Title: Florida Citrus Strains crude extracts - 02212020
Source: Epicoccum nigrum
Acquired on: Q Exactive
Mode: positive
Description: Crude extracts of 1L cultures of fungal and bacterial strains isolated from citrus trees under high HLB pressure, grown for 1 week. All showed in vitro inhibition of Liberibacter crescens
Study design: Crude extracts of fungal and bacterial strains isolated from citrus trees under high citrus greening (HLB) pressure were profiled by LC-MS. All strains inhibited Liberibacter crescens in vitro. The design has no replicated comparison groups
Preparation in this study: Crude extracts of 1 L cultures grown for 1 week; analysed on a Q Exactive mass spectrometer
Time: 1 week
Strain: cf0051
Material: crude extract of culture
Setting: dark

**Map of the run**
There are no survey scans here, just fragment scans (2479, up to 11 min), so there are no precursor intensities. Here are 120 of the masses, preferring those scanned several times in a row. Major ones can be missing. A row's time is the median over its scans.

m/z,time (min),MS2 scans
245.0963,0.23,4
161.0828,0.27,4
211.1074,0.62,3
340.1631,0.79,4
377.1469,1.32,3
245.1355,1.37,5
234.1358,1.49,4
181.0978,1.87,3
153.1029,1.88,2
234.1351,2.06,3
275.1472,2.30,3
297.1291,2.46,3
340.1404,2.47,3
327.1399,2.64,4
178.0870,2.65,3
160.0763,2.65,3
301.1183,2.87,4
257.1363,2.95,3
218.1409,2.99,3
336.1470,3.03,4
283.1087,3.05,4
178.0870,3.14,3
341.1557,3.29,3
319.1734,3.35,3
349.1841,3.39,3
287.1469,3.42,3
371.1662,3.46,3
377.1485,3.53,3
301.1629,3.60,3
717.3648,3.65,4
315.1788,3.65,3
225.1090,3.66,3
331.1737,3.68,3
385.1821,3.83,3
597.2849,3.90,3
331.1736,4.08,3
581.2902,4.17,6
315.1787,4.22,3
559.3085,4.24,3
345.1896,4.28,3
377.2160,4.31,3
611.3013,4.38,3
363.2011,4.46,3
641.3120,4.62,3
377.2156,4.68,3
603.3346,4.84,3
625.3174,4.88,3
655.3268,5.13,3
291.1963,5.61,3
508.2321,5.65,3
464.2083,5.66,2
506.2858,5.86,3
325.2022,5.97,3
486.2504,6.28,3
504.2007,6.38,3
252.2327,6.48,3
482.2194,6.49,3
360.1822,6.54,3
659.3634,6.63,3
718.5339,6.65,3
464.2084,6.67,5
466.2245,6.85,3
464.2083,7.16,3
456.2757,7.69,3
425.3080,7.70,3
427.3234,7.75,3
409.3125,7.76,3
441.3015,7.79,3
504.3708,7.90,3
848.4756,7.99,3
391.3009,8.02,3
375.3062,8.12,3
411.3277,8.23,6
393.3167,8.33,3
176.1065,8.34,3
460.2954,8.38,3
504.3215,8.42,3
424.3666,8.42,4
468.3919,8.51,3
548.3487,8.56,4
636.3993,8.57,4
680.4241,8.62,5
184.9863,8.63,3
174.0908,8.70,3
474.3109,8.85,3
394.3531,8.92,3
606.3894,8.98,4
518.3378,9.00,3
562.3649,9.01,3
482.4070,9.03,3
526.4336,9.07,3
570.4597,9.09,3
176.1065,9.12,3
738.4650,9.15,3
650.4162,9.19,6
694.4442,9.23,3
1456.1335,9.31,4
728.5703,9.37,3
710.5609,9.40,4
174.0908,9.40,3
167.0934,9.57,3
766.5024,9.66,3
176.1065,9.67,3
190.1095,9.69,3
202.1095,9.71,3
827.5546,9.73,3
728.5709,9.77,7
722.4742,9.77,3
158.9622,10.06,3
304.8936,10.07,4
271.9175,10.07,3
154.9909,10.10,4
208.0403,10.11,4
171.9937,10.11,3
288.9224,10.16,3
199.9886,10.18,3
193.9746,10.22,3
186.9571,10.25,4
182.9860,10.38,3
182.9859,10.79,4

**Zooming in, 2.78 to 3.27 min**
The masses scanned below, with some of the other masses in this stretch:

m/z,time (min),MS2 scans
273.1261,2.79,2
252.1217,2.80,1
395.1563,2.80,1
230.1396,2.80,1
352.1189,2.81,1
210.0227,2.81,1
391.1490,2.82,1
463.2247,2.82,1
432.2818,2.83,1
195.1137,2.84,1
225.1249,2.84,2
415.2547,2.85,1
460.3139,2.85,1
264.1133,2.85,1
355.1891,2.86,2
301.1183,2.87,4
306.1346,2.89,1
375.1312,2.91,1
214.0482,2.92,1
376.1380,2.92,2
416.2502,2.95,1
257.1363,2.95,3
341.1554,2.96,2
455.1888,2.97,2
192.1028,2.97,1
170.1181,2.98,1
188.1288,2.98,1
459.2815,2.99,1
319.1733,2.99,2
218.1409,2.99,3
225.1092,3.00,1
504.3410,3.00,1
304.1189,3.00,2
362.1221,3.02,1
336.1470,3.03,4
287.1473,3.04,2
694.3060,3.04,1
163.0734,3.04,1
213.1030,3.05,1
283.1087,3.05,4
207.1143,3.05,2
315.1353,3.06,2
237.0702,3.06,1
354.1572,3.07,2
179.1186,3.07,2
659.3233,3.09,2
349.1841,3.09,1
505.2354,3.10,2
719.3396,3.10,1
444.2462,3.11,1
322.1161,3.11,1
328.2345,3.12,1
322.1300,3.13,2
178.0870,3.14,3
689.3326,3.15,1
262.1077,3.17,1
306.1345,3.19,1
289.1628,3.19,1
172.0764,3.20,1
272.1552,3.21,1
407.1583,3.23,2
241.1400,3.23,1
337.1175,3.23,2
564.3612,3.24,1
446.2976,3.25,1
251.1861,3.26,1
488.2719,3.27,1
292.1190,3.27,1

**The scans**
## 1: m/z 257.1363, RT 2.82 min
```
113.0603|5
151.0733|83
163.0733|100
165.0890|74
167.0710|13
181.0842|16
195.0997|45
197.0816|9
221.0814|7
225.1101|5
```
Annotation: Ion formula probably C9H17N6O3+.
Peaks: 163.0733 C6H7N6+; 165.0890 C6H9N6+ loss of C3H8O3; 181.0842 C6H9N6O+ loss of C3H8O2; 195.0997 C7H11N6O+ loss of C2H6O2; 225.1101 C8H13N6O2+ loss of CH4O
Chance of each structure for C9H16N6O3 [M+H]+: COCNc1nc(NCC=O)nc(NCOC)n1 11%; N-[4,6-bis(methoxymethylamino)-1,3,5-triazin-2-yl]acetamide, COCNc1nc(NCOC)nc(NC(C)=O)n1 5%; something else 84%

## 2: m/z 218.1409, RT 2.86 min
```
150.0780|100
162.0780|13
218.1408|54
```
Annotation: Ion C11H16N5+, likely [M+H]+ of C11H15N5; structure open.
Peaks: 150.0780 C6H8N5+ loss of C5H8; 162.0780 C7H8N5+ loss of C4H8; 218.1408 C11H16N5+ (precursor)
Chance of each structure for C11H15N5 [M+H]+: 7-methyl-N-(3-methylbut-2-enyl)purin-6-amine, CC(C)=CCNc1ncnc2ncn(C)c12 26%; 9-methyl-N-(3-methylbut-2-enyl)purin-6-amine, CC(C)=CCNc1ncnc2c1ncn2C 23%; something else 51%

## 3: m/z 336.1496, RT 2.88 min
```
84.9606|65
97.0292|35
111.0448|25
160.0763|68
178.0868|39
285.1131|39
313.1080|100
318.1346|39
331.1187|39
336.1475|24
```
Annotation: Probably not a sample metabolite as such: calcium adduct ion, CaC16H26NO4+.

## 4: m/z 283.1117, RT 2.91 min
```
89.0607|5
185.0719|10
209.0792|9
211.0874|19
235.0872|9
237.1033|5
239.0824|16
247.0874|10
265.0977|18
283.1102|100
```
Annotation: Small ions: 89.0607 C4H9O2+. Possible markers: 89.0607 (polyethylene glycol unit). No confident formula. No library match.

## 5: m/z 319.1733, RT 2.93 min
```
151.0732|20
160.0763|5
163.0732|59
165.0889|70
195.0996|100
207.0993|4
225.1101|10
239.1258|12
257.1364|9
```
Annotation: [M+H]+ of C11H22N6O5; a weak lead is COCN(CO)c1nc(NCO)nc(N(COC)COC)n1 or something close to it.
Peaks: 195.0996 C6H15N2O5+ loss of C5H8N4; 225.1101 C8H13N6O2+; 239.1258 C9H15N6O2+; 257.1364 C9H17N6O3+ loss of C2H6O2
Chance of each structure for C11H22N6O5 [M+H]+: COCN(CO)c1nc(NCO)nc(N(COC)COC)n1 30%; COCNc1nc(N(CO)COC)nc(N(CO)COC)n1 24%; something else 46%

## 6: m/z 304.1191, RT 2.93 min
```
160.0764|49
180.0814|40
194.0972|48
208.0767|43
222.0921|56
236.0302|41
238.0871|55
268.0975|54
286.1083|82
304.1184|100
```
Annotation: Composition C16H18NO5+; not identified further.
Peaks: 160.0764 C10H10NO+ loss of C6H8O4; 180.0814 C13H10N+ loss of C3H8O5; 194.0972 C14H12N+ loss of C2H6O5; 208.0767 C14H10NO+; 222.0921 C15H12NO+; 238.0871 C15H12NO2+; 268.0975 C16H14NO3+ loss of 2 H2O; 286.1083 C16H16NO4+ loss of H2O; 304.1184 C16H18NO5+ (precursor)

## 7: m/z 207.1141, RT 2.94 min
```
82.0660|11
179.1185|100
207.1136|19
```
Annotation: Composition C11H15N2O2+; not identified further. May be an in-source fragment.
Peaks: 82.0660 C5H8N+ loss of C6H7NO2; 179.1185 C10H15N2O+ loss of CO; 207.1136 C11H15N2O2+ (precursor)

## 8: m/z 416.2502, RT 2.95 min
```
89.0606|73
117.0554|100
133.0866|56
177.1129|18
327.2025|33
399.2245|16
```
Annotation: [M+NH4]+ of C17H34O10; a weak lead is COC(=O)COCCOCCOCCOCCOCCOCCOCCO or something close to it. Likely class: Carboxylic acids and derivatives.
Peaks: 89.0606 C4H9O2+; 117.0554 C5H9O3+; 133.0866 C6H13O3+; 177.1129 C8H17O4+; 327.2025 C14H31O8+ loss of C3H7NO2; 399.2245 C17H35O10+ loss of NH3
Chance of each structure for C17H34O10 [M+NH4]+: COC(=O)COCCOCCOCCOCCOCCOCCOCCO 38%; something else 62%

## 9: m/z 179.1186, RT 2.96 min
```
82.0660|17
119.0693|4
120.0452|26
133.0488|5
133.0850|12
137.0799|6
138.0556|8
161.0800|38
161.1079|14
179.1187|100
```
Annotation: Ion formula probably C10H15N2O+.

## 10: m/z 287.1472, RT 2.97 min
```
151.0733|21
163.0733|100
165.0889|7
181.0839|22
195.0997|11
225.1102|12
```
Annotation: No confident formula. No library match.

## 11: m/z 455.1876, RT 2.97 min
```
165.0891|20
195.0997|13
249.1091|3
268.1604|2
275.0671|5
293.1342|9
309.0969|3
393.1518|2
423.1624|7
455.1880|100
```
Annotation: Neutral losses: CH4O to 423.1624, C6H10O5 to 293.1342. No confident formula. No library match.

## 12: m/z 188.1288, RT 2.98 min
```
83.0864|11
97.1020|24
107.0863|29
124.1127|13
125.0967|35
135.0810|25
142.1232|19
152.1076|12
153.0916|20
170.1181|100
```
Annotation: Tentatively 9-amino-9-oxononanoic acid, NC(=O)CCCCCCCC(=O)O (C9H17NO3, [M+H]+). Likely class: Fatty Acyls.
Peaks: 83.0864 C6H11+ loss of C3H7NO3; 97.1020 C7H13+ loss of C2H5NO3; 107.0863 C8H11+; 124.1127 C8H14N+ loss of CH2O2 + H2O; 125.0967 C8H13O+ loss of CH5NO2; 135.0810 C9H11O+ loss of 2 H2O + NH3; 142.1232 C8H16NO+ loss of CH2O2; 152.1076 C9H14NO+ loss of 2 H2O; 153.0916 C9H13O2+ loss of H2O + NH3; 170.1181 C9H16NO2+ loss of H2O
Chance of each structure for C9H17NO3 [M+H]+: 9-amino-9-oxononanoic acid, NC(=O)CCCCCCCC(=O)O 53%; 8-amino-7-oxononanoic acid, CC(N)C(=O)CCCCCC(=O)O 7%; 8-amino-2-methyl-8-oxooctanoic acid, CC(CCCCCC(N)=O)C(=O)O 5%; something else 35%

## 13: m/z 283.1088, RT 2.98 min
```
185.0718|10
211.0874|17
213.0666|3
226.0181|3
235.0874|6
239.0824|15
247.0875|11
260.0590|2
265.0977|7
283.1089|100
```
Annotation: Composition C16H15N2O3+; not identified further.
Peaks: 185.0718 C11H9N2O+ loss of C5H6O2; 211.0874 C13H11N2O+ loss of C3H4O2; 213.0666 C12H9N2O2+ loss of C4H6O; 235.0874 C15H11N2O+ loss of CH4O2; 239.0824 C14H11N2O2+ loss of C2H4O; 247.0875 C16H11N2O+ loss of 2 H2O; 265.0977 C16H13N2O2+ loss of H2O; 283.1089 C16H15N2O3+ (precursor)

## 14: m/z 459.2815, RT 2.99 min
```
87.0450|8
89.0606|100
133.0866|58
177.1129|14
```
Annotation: Composition C20H43O11+; not identified further. Likely class: Organooxygen compounds.
Peaks: 87.0450 C4H7O2+; 89.0606 C4H9O2+; 133.0866 C6H13O3+; 177.1129 C8H17O4+

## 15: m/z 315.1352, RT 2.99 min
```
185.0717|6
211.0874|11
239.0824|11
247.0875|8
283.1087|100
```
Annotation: Ion C17H19N2O4+, likely [M+H]+ of C17H18N2O4; structure open. Likely class: Harmala alkaloids.
Peaks: 185.0717 C11H9N2O+ loss of C6H10O3; 211.0874 C13H11N2O+ loss of C4H8O3; 239.0824 C14H11N2O2+ loss of C3H8O2; 247.0875 C16H11N2O+; 283.1087 C16H15N2O3+ loss of CH4O
Chance of each structure for C17H18N2O4 [M+H]+: COC(CC(=O)c1nccc2c1[nH]c1ccccc12)C(O)CO (in silico) 18%; something else 82%

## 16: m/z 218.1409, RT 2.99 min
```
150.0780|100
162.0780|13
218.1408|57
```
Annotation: Ion C11H16N5+, likely [M+H]+ of C11H15N5; structure open.
Peaks: 150.0780 C6H8N5+ loss of C5H8; 162.0780 C7H8N5+ loss of C4H8; 218.1408 C11H16N5+ (precursor)
Chance of each structure for C11H15N5 [M+H]+: 7-methyl-N-(3-methylbut-2-enyl)purin-6-amine, CC(C)=CCNc1ncnc2ncn(C)c12 26%; 9-methyl-N-(3-methylbut-2-enyl)purin-6-amine, CC(C)=CCNc1ncnc2c1ncn2C 23%; something else 51%

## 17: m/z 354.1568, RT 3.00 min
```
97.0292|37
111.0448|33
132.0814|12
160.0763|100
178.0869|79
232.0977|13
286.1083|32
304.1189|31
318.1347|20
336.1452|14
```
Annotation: Ion C17H24NO7+, likely [M+H]+ of C17H23NO7; structure open.
Peaks: 97.0292 C5H5O2+; 111.0448 C6H7O2+; 132.0814 C9H10N+; 160.0763 C10H10NO+ loss of C7H14O6; 178.0869 C10H12NO2+ loss of C7H12O5; 232.0977 C13H14NO3+ loss of C4H10O4; 286.1083 C16H16NO4+; 304.1189 C16H18NO5+; 318.1347 C17H20NO5+ loss of 2 H2O; 336.1452 C17H22NO6+ loss of H2O

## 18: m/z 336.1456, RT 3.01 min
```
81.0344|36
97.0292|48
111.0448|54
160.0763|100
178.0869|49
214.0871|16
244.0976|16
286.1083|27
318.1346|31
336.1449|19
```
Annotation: Elutes with scan 17, and together they fit one molecule, C17H23NO7, as [M+H]+ there and [M+H-H2O]+ here. So this ion is probably C17H22NO6+.
Peaks: 81.0344 C5H5O+; 97.0292 C5H5O2+; 111.0448 C6H7O2+; 160.0763 C10H10NO+ loss of C7H12O5; 178.0869 C10H12NO2+ loss of C7H10O4; 214.0871 C13H12NO2+ loss of C4H10O4; 244.0976 C14H14NO3+ loss of C3H8O3; 286.1083 C16H16NO4+; 318.1346 C17H20NO5+ loss of H2O; 336.1449 C17H22NO6+ (precursor)

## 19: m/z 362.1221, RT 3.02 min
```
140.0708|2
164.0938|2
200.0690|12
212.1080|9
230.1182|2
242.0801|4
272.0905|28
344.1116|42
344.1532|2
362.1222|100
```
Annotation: Ion formula probably C16H21NNaO7+. Another ion of the same compound would help confirm this.
Peaks: 140.0708 C7H10NO2+; 200.0690 C10H11NNaO2+ loss of C6H10O5; 212.1080 C14H14NO+; 230.1182 C14H16NO2+ loss of C2H5NaO5; 242.0801 C12H13NNaO3+ loss of C4H8O4; 272.0905 C13H15NNaO4+ loss of C3H6O3; 344.1116 C16H19NNaO6+ loss of H2O; 362.1222 C16H21NNaO7+ (precursor)

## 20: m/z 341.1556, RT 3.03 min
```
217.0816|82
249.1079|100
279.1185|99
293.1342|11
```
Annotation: Comes out with scan 5, and the two masses fit one molecule, C11H22N6O5, as [M+H]+ there and [M+Na]+ here. That would make the ion C11H22N6NaO5+.
Peaks: 249.1079 C8H14N6NaO2+ loss of C3H8O3; 279.1185 C9H16N6NaO3+ loss of C2H6O2; 293.1342 C10H18N6NaO3+ loss of CH4O2
Chance of each structure for C11H22N6O5 [M+Na]+: COCNc1nc(N(CO)COC)nc(N(CO)COC)n1 20%; COCN(CO)c1nc(NCO)nc(N(COC)COC)n1 17%; something else 63%

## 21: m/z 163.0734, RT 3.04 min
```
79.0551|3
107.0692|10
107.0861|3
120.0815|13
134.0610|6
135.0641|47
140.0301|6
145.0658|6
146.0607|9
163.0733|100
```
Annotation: Small ions: 107.0861 C8H11+, 79.0551 C6H7+. No confident formula. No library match.

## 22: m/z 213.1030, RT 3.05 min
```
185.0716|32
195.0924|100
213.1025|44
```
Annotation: Ion C13H13N2O+, likely [M+H]+ of C13H12N2O; structure open.
Peaks: 185.0716 C11H9N2O+ loss of C2H4; 195.0924 C13H11N2+ loss of H2O; 213.1025 C13H13N2O+ (precursor)

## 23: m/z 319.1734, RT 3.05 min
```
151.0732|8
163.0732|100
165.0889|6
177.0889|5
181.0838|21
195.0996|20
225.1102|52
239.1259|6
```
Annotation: [M+H]+ of C11H22N6O5; a weak lead is COCN(CO)c1nc(NCO)nc(N(COC)COC)n1 or something close to it.
Peaks: 177.0889 C6H13N2O4+ loss of C5H10N4O; 181.0838 C5H13N2O5+ loss of C6H10N4; 195.0996 C6H15N2O5+ loss of C5H8N4; 225.1102 C8H13N6O2+; 239.1259 C9H15N6O2+
Chance of each structure for C11H22N6O5 [M+H]+: COCN(CO)c1nc(NCO)nc(N(COC)COC)n1 30%; COCNc1nc(N(CO)COC)nc(N(CO)COC)n1 24%; something else 46%

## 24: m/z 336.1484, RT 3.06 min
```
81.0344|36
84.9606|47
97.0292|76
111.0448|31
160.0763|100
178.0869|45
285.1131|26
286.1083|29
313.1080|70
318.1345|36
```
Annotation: Appears at about the same time as scan 17, and the two masses fit one molecule, C17H23NO7, as [M+H]+ there and [M+H-H2O]+ here. Without that clue: Probably not a sample metabolite as such: calcium adduct ion, CaC16H26NO4+.

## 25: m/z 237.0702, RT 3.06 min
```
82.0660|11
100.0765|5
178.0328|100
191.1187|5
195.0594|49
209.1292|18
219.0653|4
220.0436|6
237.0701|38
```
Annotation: Ion C11H13N2O2S+, likely [M+H]+ of C11H12N2O2S; structure open.
Peaks: 82.0660 C5H8N+ loss of C6H5NO2S; 100.0765 C5H10NO+ loss of C6H3NOS; 178.0328 C9H8NOS+ loss of C2H5NO; 195.0594 C9H11N2OS+ loss of C2H2O; 220.0436 C11H10NO2S+ loss of NH3; 237.0701 C11H13N2O2S+ (precursor)

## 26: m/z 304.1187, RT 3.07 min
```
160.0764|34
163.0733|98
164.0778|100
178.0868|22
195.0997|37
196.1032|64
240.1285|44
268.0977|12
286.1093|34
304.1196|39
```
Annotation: Composition C16H18NO5+; not identified further. This scan alone may not settle the call. Some main peaks are unassigned, so the spectrum may be mixed.

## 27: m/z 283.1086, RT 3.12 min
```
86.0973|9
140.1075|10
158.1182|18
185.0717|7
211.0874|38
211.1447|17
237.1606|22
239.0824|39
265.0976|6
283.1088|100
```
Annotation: Ion C16H15N2O3+, likely [M+H]+ of C16H14N2O3; structure open.
Peaks: 185.0717 C11H9N2O+ loss of C5H6O2; 211.0874 C13H11N2O+ loss of C3H4O2; 239.0824 C14H11N2O2+ loss of C2H4O; 265.0976 C16H13N2O2+ loss of H2O; 283.1088 C16H15N2O3+ (precursor)

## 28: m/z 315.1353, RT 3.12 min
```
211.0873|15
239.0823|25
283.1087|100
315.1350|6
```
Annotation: Ion C17H19N2O4+, likely [M+H]+ of C17H18N2O4; structure open. Likely class: Harmala alkaloids.
Peaks: 211.0873 C13H11N2O+ loss of C4H8O3; 239.0823 C14H11N2O2+ loss of C3H8O2; 283.1087 C16H15N2O3+ loss of CH4O; 315.1350 C17H19N2O4+ (precursor)
Chance of each structure for C17H18N2O4 [M+H]+: COC(CC(=O)c1nccc2c1[nH]c1ccccc12)C(O)CO (in silico) 18%; something else 82%

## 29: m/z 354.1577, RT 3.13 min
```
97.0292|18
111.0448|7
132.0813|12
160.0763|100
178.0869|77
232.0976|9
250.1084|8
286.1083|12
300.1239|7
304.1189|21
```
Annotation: Ion C17H24NO7+, likely [M+H]+ of C17H23NO7; structure open.
Peaks: 97.0292 C5H5O2+; 111.0448 C6H7O2+; 132.0813 C9H10N+; 160.0763 C10H10NO+ loss of C7H14O6; 178.0869 C10H12NO2+ loss of C7H12O5; 232.0976 C13H14NO3+ loss of C4H10O4; 250.1084 C13H16NO4+ loss of C4H8O3; 286.1083 C16H16NO4+; 300.1239 C17H18NO4+ loss of 3 H2O; 304.1189 C16H18NO5+

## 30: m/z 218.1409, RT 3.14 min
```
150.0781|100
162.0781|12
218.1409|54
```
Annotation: Ion C11H16N5+, likely [M+H]+ of C11H15N5; structure open.
Peaks: 150.0781 C6H8N5+ loss of C5H8; 162.0781 C7H8N5+ loss of C4H8; 218.1409 C11H16N5+ (precursor)
Chance of each structure for C11H15N5 [M+H]+: 7-methyl-N-(3-methylbut-2-enyl)purin-6-amine, CC(C)=CCNc1ncnc2ncn(C)c12 26%; 9-methyl-N-(3-methylbut-2-enyl)purin-6-amine, CC(C)=CCNc1ncnc2c1ncn2C 23%; something else 51%

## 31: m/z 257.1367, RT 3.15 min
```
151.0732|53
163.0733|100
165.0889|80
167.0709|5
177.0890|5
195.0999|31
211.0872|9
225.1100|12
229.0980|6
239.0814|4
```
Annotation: Ion formula probably C9H17N6O3+.
Peaks: 163.0733 C6H7N6+; 165.0889 C6H9N6+ loss of C3H8O3; 177.0890 C7H9N6+; 195.0999 C7H11N6O+ loss of C2H6O2; 225.1100 C8H13N6O2+ loss of CH4O
Chance of each structure for C9H16N6O3 [M+H]+: COCNc1nc(NCC=O)nc(NCOC)n1 11%; N-[4,6-bis(methoxymethylamino)-1,3,5-triazin-2-yl]acetamide, COCNc1nc(NCOC)nc(NC(C)=O)n1 5%; something else 84%

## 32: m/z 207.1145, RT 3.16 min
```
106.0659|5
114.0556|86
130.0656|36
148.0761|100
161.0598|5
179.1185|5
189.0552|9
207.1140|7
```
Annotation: Composition C11H15N2O2+; not identified further. May be an in-source fragment.
Peaks: 106.0659 C7H8N+ loss of C4H7NO2; 114.0556 C5H8NO2+ loss of C6H7N; 130.0656 C9H8N+ loss of C2H7NO2; 148.0761 C9H10NO+ loss of C2H5NO; 161.0598 C10H9O2+ loss of CH6N2; 179.1185 C10H15N2O+ loss of CO; 207.1140 C11H15N2O2+ (precursor)

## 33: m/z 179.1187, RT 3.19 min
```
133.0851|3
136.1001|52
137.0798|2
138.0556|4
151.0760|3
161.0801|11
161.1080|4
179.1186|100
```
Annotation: Composition C10H15N2O+; not identified further. May be an in-source fragment.
Peaks: 136.1001 C8H12N2+•; 161.1080 C10H13N2+ loss of H2O; 179.1186 C10H15N2O+ (precursor)

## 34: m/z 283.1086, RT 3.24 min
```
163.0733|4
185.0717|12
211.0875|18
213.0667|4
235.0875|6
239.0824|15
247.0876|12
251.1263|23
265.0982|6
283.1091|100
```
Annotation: Ion C16H15N2O3+, likely [M+H]+ of C16H14N2O3; structure open.
Peaks: 185.0717 C11H9N2O+ loss of C5H6O2; 211.0875 C13H11N2O+ loss of C3H4O2; 213.0667 C12H9N2O2+ loss of C4H6O; 235.0875 C15H11N2O+ loss of CH4O2; 239.0824 C14H11N2O2+ loss of C2H4O; 247.0876 C16H11N2O+ loss of 2 H2O; 265.0982 C16H13N2O2+ loss of H2O; 283.1091 C16H15N2O3+ (precursor)

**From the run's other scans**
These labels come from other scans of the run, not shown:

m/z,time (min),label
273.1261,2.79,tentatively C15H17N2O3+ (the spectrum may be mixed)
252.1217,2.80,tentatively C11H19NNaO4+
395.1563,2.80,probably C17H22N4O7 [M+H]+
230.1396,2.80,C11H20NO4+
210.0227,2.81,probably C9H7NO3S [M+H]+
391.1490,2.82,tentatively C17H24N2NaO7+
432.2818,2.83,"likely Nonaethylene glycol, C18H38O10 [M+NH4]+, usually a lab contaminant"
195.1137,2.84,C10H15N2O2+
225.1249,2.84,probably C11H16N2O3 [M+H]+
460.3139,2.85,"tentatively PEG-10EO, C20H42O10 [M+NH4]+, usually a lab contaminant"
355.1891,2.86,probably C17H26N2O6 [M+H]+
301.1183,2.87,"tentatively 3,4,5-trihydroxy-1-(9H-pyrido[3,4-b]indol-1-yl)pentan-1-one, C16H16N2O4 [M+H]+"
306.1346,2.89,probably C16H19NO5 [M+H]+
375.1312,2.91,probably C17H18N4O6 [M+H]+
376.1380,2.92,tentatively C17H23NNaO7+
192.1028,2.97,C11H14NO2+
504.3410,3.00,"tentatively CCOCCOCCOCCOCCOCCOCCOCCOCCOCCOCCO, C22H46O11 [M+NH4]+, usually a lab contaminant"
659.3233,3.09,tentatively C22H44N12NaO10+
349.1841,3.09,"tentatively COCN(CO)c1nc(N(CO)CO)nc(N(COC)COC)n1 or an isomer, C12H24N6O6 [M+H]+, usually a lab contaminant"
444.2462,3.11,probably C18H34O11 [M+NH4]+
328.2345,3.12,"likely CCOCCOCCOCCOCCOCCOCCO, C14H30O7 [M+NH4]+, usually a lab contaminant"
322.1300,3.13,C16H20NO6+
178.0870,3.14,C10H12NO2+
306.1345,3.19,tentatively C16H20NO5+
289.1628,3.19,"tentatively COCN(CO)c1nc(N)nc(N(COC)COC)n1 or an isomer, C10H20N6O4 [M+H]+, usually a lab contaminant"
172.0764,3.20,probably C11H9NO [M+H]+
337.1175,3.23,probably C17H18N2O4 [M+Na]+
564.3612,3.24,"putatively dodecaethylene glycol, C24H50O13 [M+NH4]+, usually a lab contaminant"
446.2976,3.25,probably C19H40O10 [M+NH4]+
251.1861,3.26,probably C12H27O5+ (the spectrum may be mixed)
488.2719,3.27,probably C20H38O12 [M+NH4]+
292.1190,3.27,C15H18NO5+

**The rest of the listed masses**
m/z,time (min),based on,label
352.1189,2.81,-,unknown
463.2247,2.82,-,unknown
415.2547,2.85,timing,"probably [M+H]+ of the molecule that gives 432.2818 (likely Nonaethylene glycol), usually a lab contaminant"
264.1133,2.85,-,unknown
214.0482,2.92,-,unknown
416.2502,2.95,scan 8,"tentatively COC(=O)COCCOCCOCCOCCOCCOCCOCCO or an isomer, C17H34O10 [M+NH4]+, usually a lab contaminant"
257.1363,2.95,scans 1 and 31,tentatively C9H17N6O3+
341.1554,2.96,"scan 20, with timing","probably [M+Na]+ of the molecule that gives 319.1733 (tentatively COCN(CO)c1nc(NCO)nc(N(COC)COC)n1 or an isomer), usually a lab contaminant"
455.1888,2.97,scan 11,unknown
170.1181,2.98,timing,probably [M+H-H2O]+ of the molecule that gives 188.1288 (tentatively 9-amino-9-oxononanoic acid)
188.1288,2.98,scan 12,"tentatively 9-amino-9-oxononanoic acid, C9H17NO3 [M+H]+"
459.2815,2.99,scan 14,"C20H43O11+, in a PEG-type series, so probably a contaminant"
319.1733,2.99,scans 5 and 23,"tentatively COCN(CO)c1nc(NCO)nc(N(COC)COC)n1 or an isomer, C11H22N6O5 [M+H]+, usually a lab contaminant"
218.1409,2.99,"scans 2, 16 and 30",probably C11H15N5 [M+H]+
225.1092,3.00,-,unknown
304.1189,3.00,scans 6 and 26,C16H18NO5+
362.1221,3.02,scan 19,tentatively C16H21NNaO7+
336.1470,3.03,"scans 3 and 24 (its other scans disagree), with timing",probably [M+H-H2O]+ of the molecule that gives 354.1572 (C17H23NO7)
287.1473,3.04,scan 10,unknown
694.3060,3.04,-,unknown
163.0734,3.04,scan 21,unknown
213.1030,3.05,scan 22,probably C13H12N2O [M+H]+
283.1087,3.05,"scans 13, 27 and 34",probably C16H14N2O3 [M+H]+
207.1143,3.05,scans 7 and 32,C11H15N2O2+
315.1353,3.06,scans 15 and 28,probably C17H18N2O4 [M+H]+
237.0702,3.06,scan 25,probably C11H12N2O2S [M+H]+
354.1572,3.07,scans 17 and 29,probably C17H23NO7 [M+H]+
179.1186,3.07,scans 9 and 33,tentatively C10H15N2O+
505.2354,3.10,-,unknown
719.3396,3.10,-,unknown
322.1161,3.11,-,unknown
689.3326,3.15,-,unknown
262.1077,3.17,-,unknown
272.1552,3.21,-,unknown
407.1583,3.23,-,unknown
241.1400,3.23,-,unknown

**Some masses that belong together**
- At 2.83 min, 2 masses probably come from one molecule, likely Nonaethylene glycol (C18H38O10), usually a lab contaminant: 432.2818 [M+NH4]+ and 415.2547 [M+H]+.
- At 2.98 min, 2 masses probably come from one molecule, tentatively 9-amino-9-oxononanoic acid (C9H17NO3): 188.1288 [M+H]+ and 170.1181 [M+H-H2O]+.
- At 2.99 min, 2 masses probably come from one molecule, tentatively COCN(CO)c1nc(NCO)nc(N(COC)COC)n1 or an isomer (C11H22N6O5), usually a lab contaminant: 319.1733 [M+H]+ and 341.1554 [M+Na]+.
- At 3.07 min, 2 masses probably come from one molecule, C17H23NO7: 354.1572 [M+H]+ and 336.1470 [M+H-H2O]+.